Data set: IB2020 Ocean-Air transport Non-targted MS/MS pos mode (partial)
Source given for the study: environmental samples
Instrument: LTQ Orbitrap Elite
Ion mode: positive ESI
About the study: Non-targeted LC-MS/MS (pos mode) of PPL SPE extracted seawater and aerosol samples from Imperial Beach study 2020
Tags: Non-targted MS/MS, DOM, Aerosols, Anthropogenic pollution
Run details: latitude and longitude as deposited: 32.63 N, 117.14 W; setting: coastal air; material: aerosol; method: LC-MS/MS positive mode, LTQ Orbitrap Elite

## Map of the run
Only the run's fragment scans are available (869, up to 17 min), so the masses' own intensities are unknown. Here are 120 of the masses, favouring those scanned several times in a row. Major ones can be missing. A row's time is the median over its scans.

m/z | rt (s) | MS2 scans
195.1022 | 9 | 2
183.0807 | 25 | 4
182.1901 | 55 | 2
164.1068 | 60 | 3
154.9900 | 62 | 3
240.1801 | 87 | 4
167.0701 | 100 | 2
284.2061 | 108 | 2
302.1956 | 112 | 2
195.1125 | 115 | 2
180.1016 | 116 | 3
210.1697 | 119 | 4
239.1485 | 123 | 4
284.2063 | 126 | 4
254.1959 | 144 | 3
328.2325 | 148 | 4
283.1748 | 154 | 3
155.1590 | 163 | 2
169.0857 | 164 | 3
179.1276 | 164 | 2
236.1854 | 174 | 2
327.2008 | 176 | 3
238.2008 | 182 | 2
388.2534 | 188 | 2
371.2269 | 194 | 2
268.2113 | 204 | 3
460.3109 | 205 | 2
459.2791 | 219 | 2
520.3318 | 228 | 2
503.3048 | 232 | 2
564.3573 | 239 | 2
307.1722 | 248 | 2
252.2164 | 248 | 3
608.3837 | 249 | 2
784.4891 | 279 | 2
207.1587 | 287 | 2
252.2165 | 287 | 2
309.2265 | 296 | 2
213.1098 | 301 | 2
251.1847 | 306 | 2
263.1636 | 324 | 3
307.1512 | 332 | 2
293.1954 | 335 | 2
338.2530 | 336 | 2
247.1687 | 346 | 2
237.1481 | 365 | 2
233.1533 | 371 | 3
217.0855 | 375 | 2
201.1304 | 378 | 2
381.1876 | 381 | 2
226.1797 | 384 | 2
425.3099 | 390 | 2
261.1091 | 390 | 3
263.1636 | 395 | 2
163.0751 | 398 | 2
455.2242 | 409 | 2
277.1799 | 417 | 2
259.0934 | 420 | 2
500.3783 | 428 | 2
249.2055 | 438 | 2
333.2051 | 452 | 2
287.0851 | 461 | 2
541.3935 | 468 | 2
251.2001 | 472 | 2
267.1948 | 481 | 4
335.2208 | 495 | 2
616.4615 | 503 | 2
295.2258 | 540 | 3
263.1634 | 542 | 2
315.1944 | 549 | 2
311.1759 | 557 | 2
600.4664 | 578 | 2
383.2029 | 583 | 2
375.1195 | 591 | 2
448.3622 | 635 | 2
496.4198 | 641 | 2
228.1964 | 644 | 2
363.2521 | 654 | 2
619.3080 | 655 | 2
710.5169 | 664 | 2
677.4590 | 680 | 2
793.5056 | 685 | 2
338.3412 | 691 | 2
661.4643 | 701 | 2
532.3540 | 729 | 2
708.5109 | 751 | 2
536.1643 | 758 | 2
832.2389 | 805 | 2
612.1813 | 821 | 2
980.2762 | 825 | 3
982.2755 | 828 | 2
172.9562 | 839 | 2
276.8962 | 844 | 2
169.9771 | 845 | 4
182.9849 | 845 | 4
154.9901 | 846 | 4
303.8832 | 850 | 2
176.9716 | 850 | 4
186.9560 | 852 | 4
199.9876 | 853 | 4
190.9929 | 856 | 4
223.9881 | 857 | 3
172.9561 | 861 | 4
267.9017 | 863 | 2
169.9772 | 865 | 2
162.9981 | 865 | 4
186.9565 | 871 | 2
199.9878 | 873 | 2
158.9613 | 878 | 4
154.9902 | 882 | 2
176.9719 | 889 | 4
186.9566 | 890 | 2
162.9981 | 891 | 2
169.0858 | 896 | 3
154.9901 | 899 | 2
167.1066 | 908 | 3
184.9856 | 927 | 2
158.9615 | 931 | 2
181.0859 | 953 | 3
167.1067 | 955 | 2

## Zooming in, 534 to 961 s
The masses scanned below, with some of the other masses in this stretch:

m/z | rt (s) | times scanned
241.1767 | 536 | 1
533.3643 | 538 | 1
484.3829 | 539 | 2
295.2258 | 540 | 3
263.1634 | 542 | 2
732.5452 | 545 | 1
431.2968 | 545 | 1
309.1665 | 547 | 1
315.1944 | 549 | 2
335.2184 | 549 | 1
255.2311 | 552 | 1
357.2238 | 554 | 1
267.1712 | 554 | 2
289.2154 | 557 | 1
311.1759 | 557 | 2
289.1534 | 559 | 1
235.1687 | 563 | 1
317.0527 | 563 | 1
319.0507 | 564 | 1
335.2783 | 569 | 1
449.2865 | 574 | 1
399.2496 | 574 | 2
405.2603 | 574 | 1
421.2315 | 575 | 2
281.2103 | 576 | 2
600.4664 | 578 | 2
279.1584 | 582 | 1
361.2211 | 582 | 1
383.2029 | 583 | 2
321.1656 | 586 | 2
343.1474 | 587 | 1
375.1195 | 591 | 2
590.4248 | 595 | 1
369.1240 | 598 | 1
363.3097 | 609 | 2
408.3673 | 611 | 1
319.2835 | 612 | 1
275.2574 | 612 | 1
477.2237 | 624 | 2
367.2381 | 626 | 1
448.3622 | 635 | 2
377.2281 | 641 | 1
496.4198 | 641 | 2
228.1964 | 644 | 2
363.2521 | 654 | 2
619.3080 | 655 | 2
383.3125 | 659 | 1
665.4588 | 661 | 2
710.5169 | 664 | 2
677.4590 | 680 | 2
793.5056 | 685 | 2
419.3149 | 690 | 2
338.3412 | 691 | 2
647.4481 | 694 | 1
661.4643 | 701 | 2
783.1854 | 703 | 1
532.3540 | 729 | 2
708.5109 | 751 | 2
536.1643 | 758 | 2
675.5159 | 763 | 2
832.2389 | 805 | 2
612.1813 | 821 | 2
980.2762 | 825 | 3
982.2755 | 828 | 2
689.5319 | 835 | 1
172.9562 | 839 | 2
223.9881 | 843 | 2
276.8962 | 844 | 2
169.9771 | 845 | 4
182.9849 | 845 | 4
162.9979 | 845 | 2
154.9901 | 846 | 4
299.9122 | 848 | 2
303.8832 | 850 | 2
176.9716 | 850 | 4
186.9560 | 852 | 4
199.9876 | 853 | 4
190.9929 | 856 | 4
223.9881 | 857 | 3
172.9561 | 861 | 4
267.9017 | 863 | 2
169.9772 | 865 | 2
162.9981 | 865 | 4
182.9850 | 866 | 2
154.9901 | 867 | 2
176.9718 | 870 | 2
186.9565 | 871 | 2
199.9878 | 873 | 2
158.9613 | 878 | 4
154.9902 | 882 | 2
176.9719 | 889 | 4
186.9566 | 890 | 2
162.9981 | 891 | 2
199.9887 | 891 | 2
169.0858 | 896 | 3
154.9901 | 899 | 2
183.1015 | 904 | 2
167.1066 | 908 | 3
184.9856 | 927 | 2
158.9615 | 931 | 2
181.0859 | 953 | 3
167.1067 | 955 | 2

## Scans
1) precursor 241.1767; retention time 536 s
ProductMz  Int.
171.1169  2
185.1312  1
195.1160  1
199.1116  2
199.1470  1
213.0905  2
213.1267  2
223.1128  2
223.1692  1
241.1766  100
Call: Composition C12H26NaO3+; not identified further. This ion alone may not settle the call.

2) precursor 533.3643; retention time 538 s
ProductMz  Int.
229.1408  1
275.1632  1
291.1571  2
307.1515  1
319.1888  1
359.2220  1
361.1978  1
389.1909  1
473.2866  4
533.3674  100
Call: Composition C26H54NaO9+; not identified further. This ion alone may not settle the call.

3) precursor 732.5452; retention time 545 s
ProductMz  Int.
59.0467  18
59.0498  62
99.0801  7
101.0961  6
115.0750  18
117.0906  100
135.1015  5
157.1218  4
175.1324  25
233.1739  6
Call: Likely PPG (12), CC(O)COC(C)COC(C)COC(C)COC(C)COC(C)COC(C)COC(C)COC(C)COC(C)COC(C)COC(C)CO (C36H74O13, [M+NH4]+). Class: Organooxygen compounds.
Fragment ions: 59.0498 C3H7O+; 99.0801 C6H11O+; 101.0961 C6H13O+; 115.0750 C6H11O2+; 117.0906 C6H13O2+; 135.1015 C6H15O3+; 175.1324 C9H19O3+; 233.1739 C12H25O4+
Structure candidates for C36H74O13 [M+NH4]+, most likely first: 0.88 PPG (12), CC(O)COC(C)COC(C)COC(C)COC(C)COC(C)COC(C)COC(C)COC(C)COC(C)COC(C)COC(C)CO; 0.12 not listed

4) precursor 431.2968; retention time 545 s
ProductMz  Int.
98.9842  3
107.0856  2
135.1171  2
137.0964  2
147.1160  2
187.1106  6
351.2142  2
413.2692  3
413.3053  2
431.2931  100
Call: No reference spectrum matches. No formula scored well. Small ions: 147.1160 C11H15+, 107.0856 C8H11+.

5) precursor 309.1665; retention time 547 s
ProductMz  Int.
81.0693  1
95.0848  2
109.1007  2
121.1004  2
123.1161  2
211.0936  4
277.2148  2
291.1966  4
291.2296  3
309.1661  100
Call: Best ion formula, uncertain: C15H26NaO5+. This ion alone may not settle the call.
Fragment ions: 81.0693 C6H9+; 95.0848 C7H11+; 109.1007 C8H13+; 121.1004 C9H13+; 123.1161 C9H15+; 211.0936 C9H16NaO4+; 309.1661 precursor

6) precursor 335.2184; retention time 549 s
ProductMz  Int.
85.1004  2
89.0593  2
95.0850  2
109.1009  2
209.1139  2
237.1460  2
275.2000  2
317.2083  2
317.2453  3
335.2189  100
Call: Best ion formula, uncertain: C18H32NaO4+. A better scan would help confirm this.
Fragment ions: 85.1004 C6H13+; 95.0850 C7H11+; 109.1009 C8H13+; 209.1139 C10H18NaO3+; 237.1460 C12H22NaO3+; 275.2000 C18H27O2+; 317.2083 C18H30NaO3+; 335.2189 precursor

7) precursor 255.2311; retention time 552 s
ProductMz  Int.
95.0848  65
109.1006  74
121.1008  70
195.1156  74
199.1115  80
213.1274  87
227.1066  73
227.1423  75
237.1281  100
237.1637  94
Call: Best ion formula, uncertain: C16H31O2+.

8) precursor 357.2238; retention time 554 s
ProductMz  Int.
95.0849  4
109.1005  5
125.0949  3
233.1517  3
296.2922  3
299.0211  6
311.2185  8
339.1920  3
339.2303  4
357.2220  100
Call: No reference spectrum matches. No formula scored well. Mass differences fit CH2O2 to 311.2185. Small ions: 109.1005 C8H13+, 95.0849 C7H11+.

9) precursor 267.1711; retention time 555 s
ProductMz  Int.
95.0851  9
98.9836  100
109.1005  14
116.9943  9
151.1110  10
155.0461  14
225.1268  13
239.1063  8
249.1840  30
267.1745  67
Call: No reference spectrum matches. No formula scored well. Small ions: 151.1110 C10H15O+, 109.1005 C8H13+, 95.0851 C7H11+.

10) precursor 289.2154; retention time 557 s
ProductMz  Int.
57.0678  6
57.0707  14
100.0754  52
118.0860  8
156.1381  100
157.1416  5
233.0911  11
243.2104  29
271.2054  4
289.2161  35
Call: C19H29O2+; most likely C19H28O2 as [M+H]+. No structure assigned. Some main peaks are unassigned, so the spectrum may be mixed.

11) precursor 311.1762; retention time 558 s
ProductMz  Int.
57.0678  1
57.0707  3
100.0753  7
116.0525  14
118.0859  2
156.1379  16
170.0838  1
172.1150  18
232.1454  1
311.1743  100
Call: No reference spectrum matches. No formula scored well. Small ions: 156.1379 C9H18NO+, 118.0859 C5H12NO2+, 100.0753 C5H10NO+.

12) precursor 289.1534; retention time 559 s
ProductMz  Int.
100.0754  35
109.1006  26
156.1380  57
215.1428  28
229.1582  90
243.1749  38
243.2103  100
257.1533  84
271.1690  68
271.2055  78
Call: Best ion formula, uncertain: C12H27NaO4P+. A better scan would help confirm this.

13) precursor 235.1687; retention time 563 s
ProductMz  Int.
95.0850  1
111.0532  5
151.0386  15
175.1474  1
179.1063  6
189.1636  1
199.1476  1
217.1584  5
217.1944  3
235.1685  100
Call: C15H23O2+; most likely C15H22O2 as [M+H]+. No structure assigned.

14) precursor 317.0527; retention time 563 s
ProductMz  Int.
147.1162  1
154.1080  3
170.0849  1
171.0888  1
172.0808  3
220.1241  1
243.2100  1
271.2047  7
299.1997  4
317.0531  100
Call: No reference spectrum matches. No formula scored well.

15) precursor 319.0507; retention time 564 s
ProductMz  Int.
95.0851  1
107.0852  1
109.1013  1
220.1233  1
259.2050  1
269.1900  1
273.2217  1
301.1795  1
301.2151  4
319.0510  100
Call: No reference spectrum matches. No formula scored well. Small ions: 109.1013 C8H13+, 107.0852 C8H11+, 95.0851 C7H11+.

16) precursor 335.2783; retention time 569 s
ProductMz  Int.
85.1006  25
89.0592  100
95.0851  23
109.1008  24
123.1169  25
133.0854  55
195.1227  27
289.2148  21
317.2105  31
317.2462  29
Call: Best ion formula, uncertain: C18H39O5+.
Fragment ions: 85.1006 C6H13+; 95.0851 C7H11+; 109.1008 C8H13+; 123.1169 C9H15+; 195.1227 C8H19O5+

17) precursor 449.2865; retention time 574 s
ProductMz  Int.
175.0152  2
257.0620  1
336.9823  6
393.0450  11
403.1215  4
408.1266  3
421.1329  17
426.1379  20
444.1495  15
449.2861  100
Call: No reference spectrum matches. No formula scored well.

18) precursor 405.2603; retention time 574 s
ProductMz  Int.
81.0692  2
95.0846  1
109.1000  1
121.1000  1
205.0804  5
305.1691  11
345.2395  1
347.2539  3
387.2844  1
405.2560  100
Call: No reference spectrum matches. No formula scored well. Mass differences fit C2H4O2 to 345.2395. Small ions: 81.0692 C6H9+.

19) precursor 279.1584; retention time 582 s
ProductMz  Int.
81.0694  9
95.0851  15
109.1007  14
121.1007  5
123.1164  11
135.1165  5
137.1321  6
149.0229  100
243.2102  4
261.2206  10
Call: C16H23O4+; most likely C16H22O4 as [M+H]+. No structure assigned. Class: Benzene and substituted derivatives.
Fragment ions: 81.0694 C6H9+; 95.0851 C7H11+; 109.1007 C8H13+; 121.1007 C9H13+; 123.1164 C9H15+; 135.1165 C10H15+; 137.1321 C10H17+; 149.0229 C8H5O3+

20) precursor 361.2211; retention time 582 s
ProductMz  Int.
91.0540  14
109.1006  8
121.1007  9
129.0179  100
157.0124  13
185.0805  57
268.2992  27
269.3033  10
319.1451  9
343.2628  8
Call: C18H33O7+; most likely C18H32O7 as [M+H]+. No structure assigned.
Fragment ions: 91.0540 C7H7+; 109.1006 C8H13+; 121.1007 C9H13+; 129.0179 C5H5O4+; 157.0124 C6H5O5+; 185.0805 C9H13O4+
Structure candidates for C18H32O7 [M+H]+, most likely first: 0.22 Tributyl citrate, CCCCOC(=O)CC(O)(CC(=O)OCCCC)C(=O)OCCCC; 0.05 tris(2-methylpropyl) 2-hydroxypropane-1,2,3-tricarboxylate, CC(C)COC(=O)CC(O)(CC(=O)OCC(C)C)C(=O)OCC(C)C; 0.04 2-(2-dodecoxy-2-oxoethyl)-2-hydroxybutanedioic acid, CCCCCCCCCCCCOC(=O)CC(O)(CC(=O)O)C(=O)O; 0.69 not listed

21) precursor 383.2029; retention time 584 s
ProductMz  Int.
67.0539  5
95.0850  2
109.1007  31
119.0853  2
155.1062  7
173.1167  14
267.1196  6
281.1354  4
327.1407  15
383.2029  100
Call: Comes out with scan 20, and the two masses fit one molecule, C18H32O7, as [M+H]+ there and [M+Na]+ here. Likely Tributyl citrate, CCCCOC(=O)CC(O)(CC(=O)OCCCC)C(=O)OCCCC (C18H32O7, [M+Na]+). Class: Carboxylic acids and derivatives.
Fragment ions: 67.0539 C5H7+; 95.0850 C7H11+; 109.1007 C8H13+; 119.0853 C9H11+; 155.1062 C9H15O2+; 173.1167 C9H17O3+; 267.1196 C12H20NaO5+; 281.1354 C13H22NaO5+; 327.1407 C14H24NaO7+; 383.2029 precursor
Structure candidates for C18H32O7 [M+Na]+, most likely first: 0.72 Tributyl citrate, CCCCOC(=O)CC(O)(CC(=O)OCCCC)C(=O)OCCCC; 0.06 tris(2-methylpropyl) 2-hydroxypropane-1,2,3-tricarboxylate, CC(C)COC(=O)CC(O)(CC(=O)OCC(C)C)C(=O)OCC(C)C; 0.22 not listed

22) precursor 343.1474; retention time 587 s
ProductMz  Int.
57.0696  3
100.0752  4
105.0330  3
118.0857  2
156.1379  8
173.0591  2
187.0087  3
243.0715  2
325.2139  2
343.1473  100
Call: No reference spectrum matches. No formula scored well. Small ions: 156.1379 C9H18NO+, 118.0857 C5H12NO2+, 100.0752 C5H10NO+, 57.0696 C4H9+.

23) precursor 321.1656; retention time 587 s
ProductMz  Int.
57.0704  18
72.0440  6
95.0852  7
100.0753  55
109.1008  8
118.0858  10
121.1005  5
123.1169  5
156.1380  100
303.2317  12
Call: Best ion formula, uncertain: C16H26NaO5+. This spectrum alone may not be enough to confirm it. Some main peaks are unassigned, so the spectrum may be mixed.

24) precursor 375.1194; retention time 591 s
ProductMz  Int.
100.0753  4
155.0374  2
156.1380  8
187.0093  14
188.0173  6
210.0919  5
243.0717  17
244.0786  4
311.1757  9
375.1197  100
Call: Best ion formula, uncertain: C14H28N2NaO2S3+.
Fragment ions: 100.0753 C5H10NO+; 156.1380 C9H18NO+; 188.0173 C5H11NNaOS2+; 210.0919 C9H17NNaOS+; 244.0786 C9H19NNaOS2+; 311.1757 C14H28N2NaO2S+; 375.1197 precursor

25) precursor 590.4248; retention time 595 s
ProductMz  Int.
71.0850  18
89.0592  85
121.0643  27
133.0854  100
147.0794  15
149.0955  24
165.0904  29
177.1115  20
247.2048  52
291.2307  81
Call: [M+NH4]+ of C31H56O9; a weak lead is CCCCCCCCCc1ccc(OCCOCCOCCOCCOCCOCCOCCOCCO)cc1 or something close to it. Class: Phenol ethers.
Fragment ions: 71.0850 C5H11+; 121.0643 C8H9O+; 147.0794 C10H11O+; 149.0955 C10H13O+; 165.0904 C10H13O2+; 247.2048 C17H27O+; 291.2307 C19H31O2+
Structure candidates for C31H56O9 [M+NH4]+, most likely first: 0.30 CCCCCCCCCc1ccc(OCCOCCOCCOCCOCCOCCOCCOCCO)cc1; 0.20 CCCCCCC(C)(C)c1ccc(OCCOCCOCCOCCOCCOCCOCCOCCO)cc1; 0.50 not listed

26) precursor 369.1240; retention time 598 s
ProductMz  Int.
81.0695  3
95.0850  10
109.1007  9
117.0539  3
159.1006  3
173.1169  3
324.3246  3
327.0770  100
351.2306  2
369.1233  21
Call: Tentatively 2-Isopropylphenyl diphenyl phosphate, CC(C)c1ccccc1OP(=O)(Oc1ccccc1)Oc1ccccc1 (C21H21O4P, [M+H]+). Class: Organic phosphoric acids and derivatives.
Fragment ions: 95.0850 C7H11+; 109.1007 C8H13+; 327.0770 C18H16O4P+; 369.1233 precursor
Structure candidates for C21H21O4P [M+H]+, most likely first: 0.55 2-Isopropylphenyl diphenyl phosphate, CC(C)c1ccccc1OP(=O)(Oc1ccccc1)Oc1ccccc1; 0.06 diphenyl (4-propan-2-ylphenyl) phosphate, CC(C)c1ccc(OP(=O)(Oc2ccccc2)Oc2ccccc2)cc1; 0.03 diphenyl (3-propan-2-ylphenyl) phosphate, CC(C)c1cccc(OP(=O)(Oc2ccccc2)Oc2ccccc2)c1; 0.36 not listed

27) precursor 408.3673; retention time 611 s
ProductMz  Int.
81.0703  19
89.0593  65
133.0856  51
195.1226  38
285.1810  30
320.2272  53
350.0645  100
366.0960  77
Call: C22H50NO5+; most likely C22H46O5 as [M+NH4]+. No structure assigned.

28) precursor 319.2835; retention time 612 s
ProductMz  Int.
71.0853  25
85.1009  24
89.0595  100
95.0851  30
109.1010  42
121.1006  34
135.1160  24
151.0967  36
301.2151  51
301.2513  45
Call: [M+H]+ of C18H38O4; a weak lead is Triethylene Glycol Monododecyl Ether, CCCCCCCCCCCCOCCOCCOCCO or something close to it.
Fragment ions: 71.0853 C5H11+; 85.1009 C6H13+; 95.0851 C7H11+; 109.1010 C8H13+; 121.1006 C9H13+; 135.1160 C10H15+; 151.0967 C6H15O4+

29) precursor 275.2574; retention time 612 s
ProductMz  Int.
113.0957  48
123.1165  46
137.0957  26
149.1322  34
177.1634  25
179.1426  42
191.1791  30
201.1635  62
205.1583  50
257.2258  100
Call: Composition C16H35O3+; not identified further. A better scan would help confirm this.

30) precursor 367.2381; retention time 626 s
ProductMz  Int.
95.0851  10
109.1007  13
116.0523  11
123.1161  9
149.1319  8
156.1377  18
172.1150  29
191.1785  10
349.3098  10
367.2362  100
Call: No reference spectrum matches. No formula scored well. Small ions: 156.1377 C9H18NO+, 149.1319 C11H17+, 123.1161 C9H15+, 109.1007 C8H13+, 95.0851 C7H11+.

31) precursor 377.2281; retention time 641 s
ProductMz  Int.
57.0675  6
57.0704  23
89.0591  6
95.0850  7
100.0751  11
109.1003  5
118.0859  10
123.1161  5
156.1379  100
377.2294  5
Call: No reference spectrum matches. No formula scored well. Small ions: 156.1379 C9H18NO+, 123.1161 C9H15+, 118.0859 C5H12NO2+, 100.0751 C5H10NO+, 95.0850 C7H11+, 89.0591 C4H9O2+.

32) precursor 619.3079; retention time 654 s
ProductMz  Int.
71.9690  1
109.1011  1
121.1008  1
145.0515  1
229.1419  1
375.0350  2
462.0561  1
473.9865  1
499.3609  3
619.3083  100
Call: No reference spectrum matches. No formula scored well. Small ions: 121.1008 C9H13+, 109.1011 C8H13+.

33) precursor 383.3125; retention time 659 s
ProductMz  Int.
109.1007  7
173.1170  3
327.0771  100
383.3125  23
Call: Best ion formula, uncertain: C21H44NaO4+. May be an in-source fragment. Some main peaks are unassigned, so the spectrum may be mixed.

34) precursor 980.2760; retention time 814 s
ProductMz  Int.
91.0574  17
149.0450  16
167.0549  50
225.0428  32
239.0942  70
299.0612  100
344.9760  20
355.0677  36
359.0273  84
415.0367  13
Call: Likely siloxane background ion.

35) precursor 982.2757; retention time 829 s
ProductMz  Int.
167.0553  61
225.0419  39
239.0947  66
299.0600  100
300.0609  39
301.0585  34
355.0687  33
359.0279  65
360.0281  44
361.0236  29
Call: Likely siloxane background ion.

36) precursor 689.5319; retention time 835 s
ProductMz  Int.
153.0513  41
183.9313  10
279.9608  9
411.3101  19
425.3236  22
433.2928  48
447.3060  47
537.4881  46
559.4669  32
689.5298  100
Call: Composition C40H74NaO7+; not identified further.

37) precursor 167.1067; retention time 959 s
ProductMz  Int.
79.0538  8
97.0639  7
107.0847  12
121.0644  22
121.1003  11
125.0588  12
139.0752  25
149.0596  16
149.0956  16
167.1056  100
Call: C10H15O2+; most likely C10H14O2 as [M+H]+. No structure assigned.
Fragment ions: 79.0538 C6H7+; 97.0639 C6H9O+; 107.0847 C8H11+; 121.0644 C8H9O+; 121.1003 C9H13+; 125.0588 C7H9O2+; 139.0752 C8H11O2+; 149.0956 C10H13O+; 167.1056 precursor

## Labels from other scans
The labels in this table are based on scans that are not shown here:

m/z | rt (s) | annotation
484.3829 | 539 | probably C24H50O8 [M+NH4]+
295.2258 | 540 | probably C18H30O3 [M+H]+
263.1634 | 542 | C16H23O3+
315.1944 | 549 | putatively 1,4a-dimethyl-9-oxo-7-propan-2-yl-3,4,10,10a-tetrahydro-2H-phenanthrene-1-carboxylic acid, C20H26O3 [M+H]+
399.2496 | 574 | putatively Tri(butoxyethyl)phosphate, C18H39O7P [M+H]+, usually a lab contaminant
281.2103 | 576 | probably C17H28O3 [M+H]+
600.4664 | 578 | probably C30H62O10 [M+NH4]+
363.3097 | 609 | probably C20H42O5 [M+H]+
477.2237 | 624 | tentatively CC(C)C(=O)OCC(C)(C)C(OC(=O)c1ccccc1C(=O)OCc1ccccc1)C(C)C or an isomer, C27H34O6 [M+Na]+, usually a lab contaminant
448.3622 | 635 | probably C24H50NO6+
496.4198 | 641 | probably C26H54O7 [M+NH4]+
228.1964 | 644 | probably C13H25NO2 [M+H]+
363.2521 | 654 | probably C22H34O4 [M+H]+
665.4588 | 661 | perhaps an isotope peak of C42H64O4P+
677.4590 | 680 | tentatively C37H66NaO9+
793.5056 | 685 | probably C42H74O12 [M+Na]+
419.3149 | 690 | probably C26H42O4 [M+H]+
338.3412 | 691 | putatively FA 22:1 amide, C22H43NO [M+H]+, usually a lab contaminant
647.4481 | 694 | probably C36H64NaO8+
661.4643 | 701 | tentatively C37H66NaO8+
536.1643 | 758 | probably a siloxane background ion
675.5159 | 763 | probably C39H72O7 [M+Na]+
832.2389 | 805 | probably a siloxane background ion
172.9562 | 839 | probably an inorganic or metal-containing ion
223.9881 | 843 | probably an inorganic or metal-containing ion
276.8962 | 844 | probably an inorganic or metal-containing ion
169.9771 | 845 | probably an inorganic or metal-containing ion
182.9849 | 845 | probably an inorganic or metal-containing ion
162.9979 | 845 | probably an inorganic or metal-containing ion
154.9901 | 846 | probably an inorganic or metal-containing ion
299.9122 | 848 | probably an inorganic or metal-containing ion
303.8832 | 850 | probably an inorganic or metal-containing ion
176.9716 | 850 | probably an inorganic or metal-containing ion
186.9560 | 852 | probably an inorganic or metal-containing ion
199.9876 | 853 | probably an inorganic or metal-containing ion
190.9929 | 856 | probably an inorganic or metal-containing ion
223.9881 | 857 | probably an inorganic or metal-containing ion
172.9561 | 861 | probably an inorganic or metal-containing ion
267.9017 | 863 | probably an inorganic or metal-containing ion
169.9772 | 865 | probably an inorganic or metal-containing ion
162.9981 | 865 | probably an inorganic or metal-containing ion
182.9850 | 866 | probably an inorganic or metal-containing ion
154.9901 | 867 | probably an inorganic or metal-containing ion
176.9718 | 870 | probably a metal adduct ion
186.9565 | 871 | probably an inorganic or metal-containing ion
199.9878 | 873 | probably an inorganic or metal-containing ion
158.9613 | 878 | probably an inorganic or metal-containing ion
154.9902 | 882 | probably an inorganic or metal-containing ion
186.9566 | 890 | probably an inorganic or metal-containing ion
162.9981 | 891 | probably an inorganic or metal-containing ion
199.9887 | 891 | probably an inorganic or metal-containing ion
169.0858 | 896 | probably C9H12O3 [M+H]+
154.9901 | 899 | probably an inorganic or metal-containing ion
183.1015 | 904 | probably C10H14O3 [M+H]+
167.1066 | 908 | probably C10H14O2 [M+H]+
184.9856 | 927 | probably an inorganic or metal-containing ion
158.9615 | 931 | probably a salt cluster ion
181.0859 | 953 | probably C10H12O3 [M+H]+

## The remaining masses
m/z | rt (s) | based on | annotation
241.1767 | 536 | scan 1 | probably C12H26NaO3+
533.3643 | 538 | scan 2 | probably C26H54NaO9+
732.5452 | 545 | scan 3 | likely PPG (12), C36H74O13 [M+NH4]+, usually a lab contaminant
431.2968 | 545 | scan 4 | unknown
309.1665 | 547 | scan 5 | tentatively C15H26NaO5+
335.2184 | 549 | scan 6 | tentatively C18H32NaO4+
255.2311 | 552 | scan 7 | tentatively C16H31O2+
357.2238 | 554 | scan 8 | unknown
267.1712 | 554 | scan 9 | unknown
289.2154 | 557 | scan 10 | probably C19H28O2 [M+H]+ (the spectrum may be mixed)
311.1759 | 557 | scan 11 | unknown
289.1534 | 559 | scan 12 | tentatively C12H27NaO4P+
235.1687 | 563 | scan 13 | probably C15H22O2 [M+H]+
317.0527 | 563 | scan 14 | unknown
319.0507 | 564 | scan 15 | unknown
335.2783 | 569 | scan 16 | tentatively C18H39O5+
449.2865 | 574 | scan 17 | unknown
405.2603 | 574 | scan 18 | unknown
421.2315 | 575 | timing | probably [M+Na]+ of the molecule that gives 399.2496 (putatively Tri(butoxyethyl)phosphate), usually a lab contaminant
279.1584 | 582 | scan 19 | probably C16H22O4 [M+H]+
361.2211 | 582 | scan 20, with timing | probably [M+H]+ of the molecule that gives 383.2029 (likely Tributyl citrate), usually a lab contaminant
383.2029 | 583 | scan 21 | likely Tributyl citrate, C18H32O7 [M+Na]+, usually a lab contaminant
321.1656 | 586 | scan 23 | tentatively C16H26NaO5+ (the spectrum may be mixed)
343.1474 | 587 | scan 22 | unknown
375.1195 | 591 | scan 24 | tentatively C14H28N2NaO2S3+
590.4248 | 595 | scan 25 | tentatively CCCCCCCCCc1ccc(OCCOCCOCCOCCOCCOCCOCCOCCO)cc1 or an isomer, C31H56O9 [M+NH4]+, usually a lab contaminant
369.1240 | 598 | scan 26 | tentatively 2-Isopropylphenyl diphenyl phosphate, C21H21O4P [M+H]+, usually a lab contaminant
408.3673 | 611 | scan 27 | probably C22H46O5 [M+NH4]+
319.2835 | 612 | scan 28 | tentatively Triethylene Glycol Monododecyl Ether or an isomer, C18H38O4 [M+H]+, usually a lab contaminant
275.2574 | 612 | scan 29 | probably C16H35O3+
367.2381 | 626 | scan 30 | unknown
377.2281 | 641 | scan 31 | unknown
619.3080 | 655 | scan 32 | unknown
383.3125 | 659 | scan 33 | tentatively C21H44NaO4+ (the spectrum may be mixed)
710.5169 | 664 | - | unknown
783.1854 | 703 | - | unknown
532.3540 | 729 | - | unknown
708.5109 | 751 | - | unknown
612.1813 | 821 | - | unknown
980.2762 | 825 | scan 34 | probably a siloxane background ion
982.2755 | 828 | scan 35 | probably a siloxane background ion
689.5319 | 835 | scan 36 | probably C40H74NaO7+
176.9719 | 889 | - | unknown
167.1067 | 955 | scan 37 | probably C10H14O2 [M+H]+

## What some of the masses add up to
- At 574 s, 2 masses probably come from one molecule, putatively Tri(butoxyethyl)phosphate (C18H39O7P), usually a lab contaminant: 399.2496 [M+H]+ and 421.2315 [M+Na]+.
- At 583 s, 2 masses probably come from one molecule, likely Tributyl citrate (C18H32O7), usually a lab contaminant: 383.2029 [M+Na]+ and 361.2211 [M+H]+.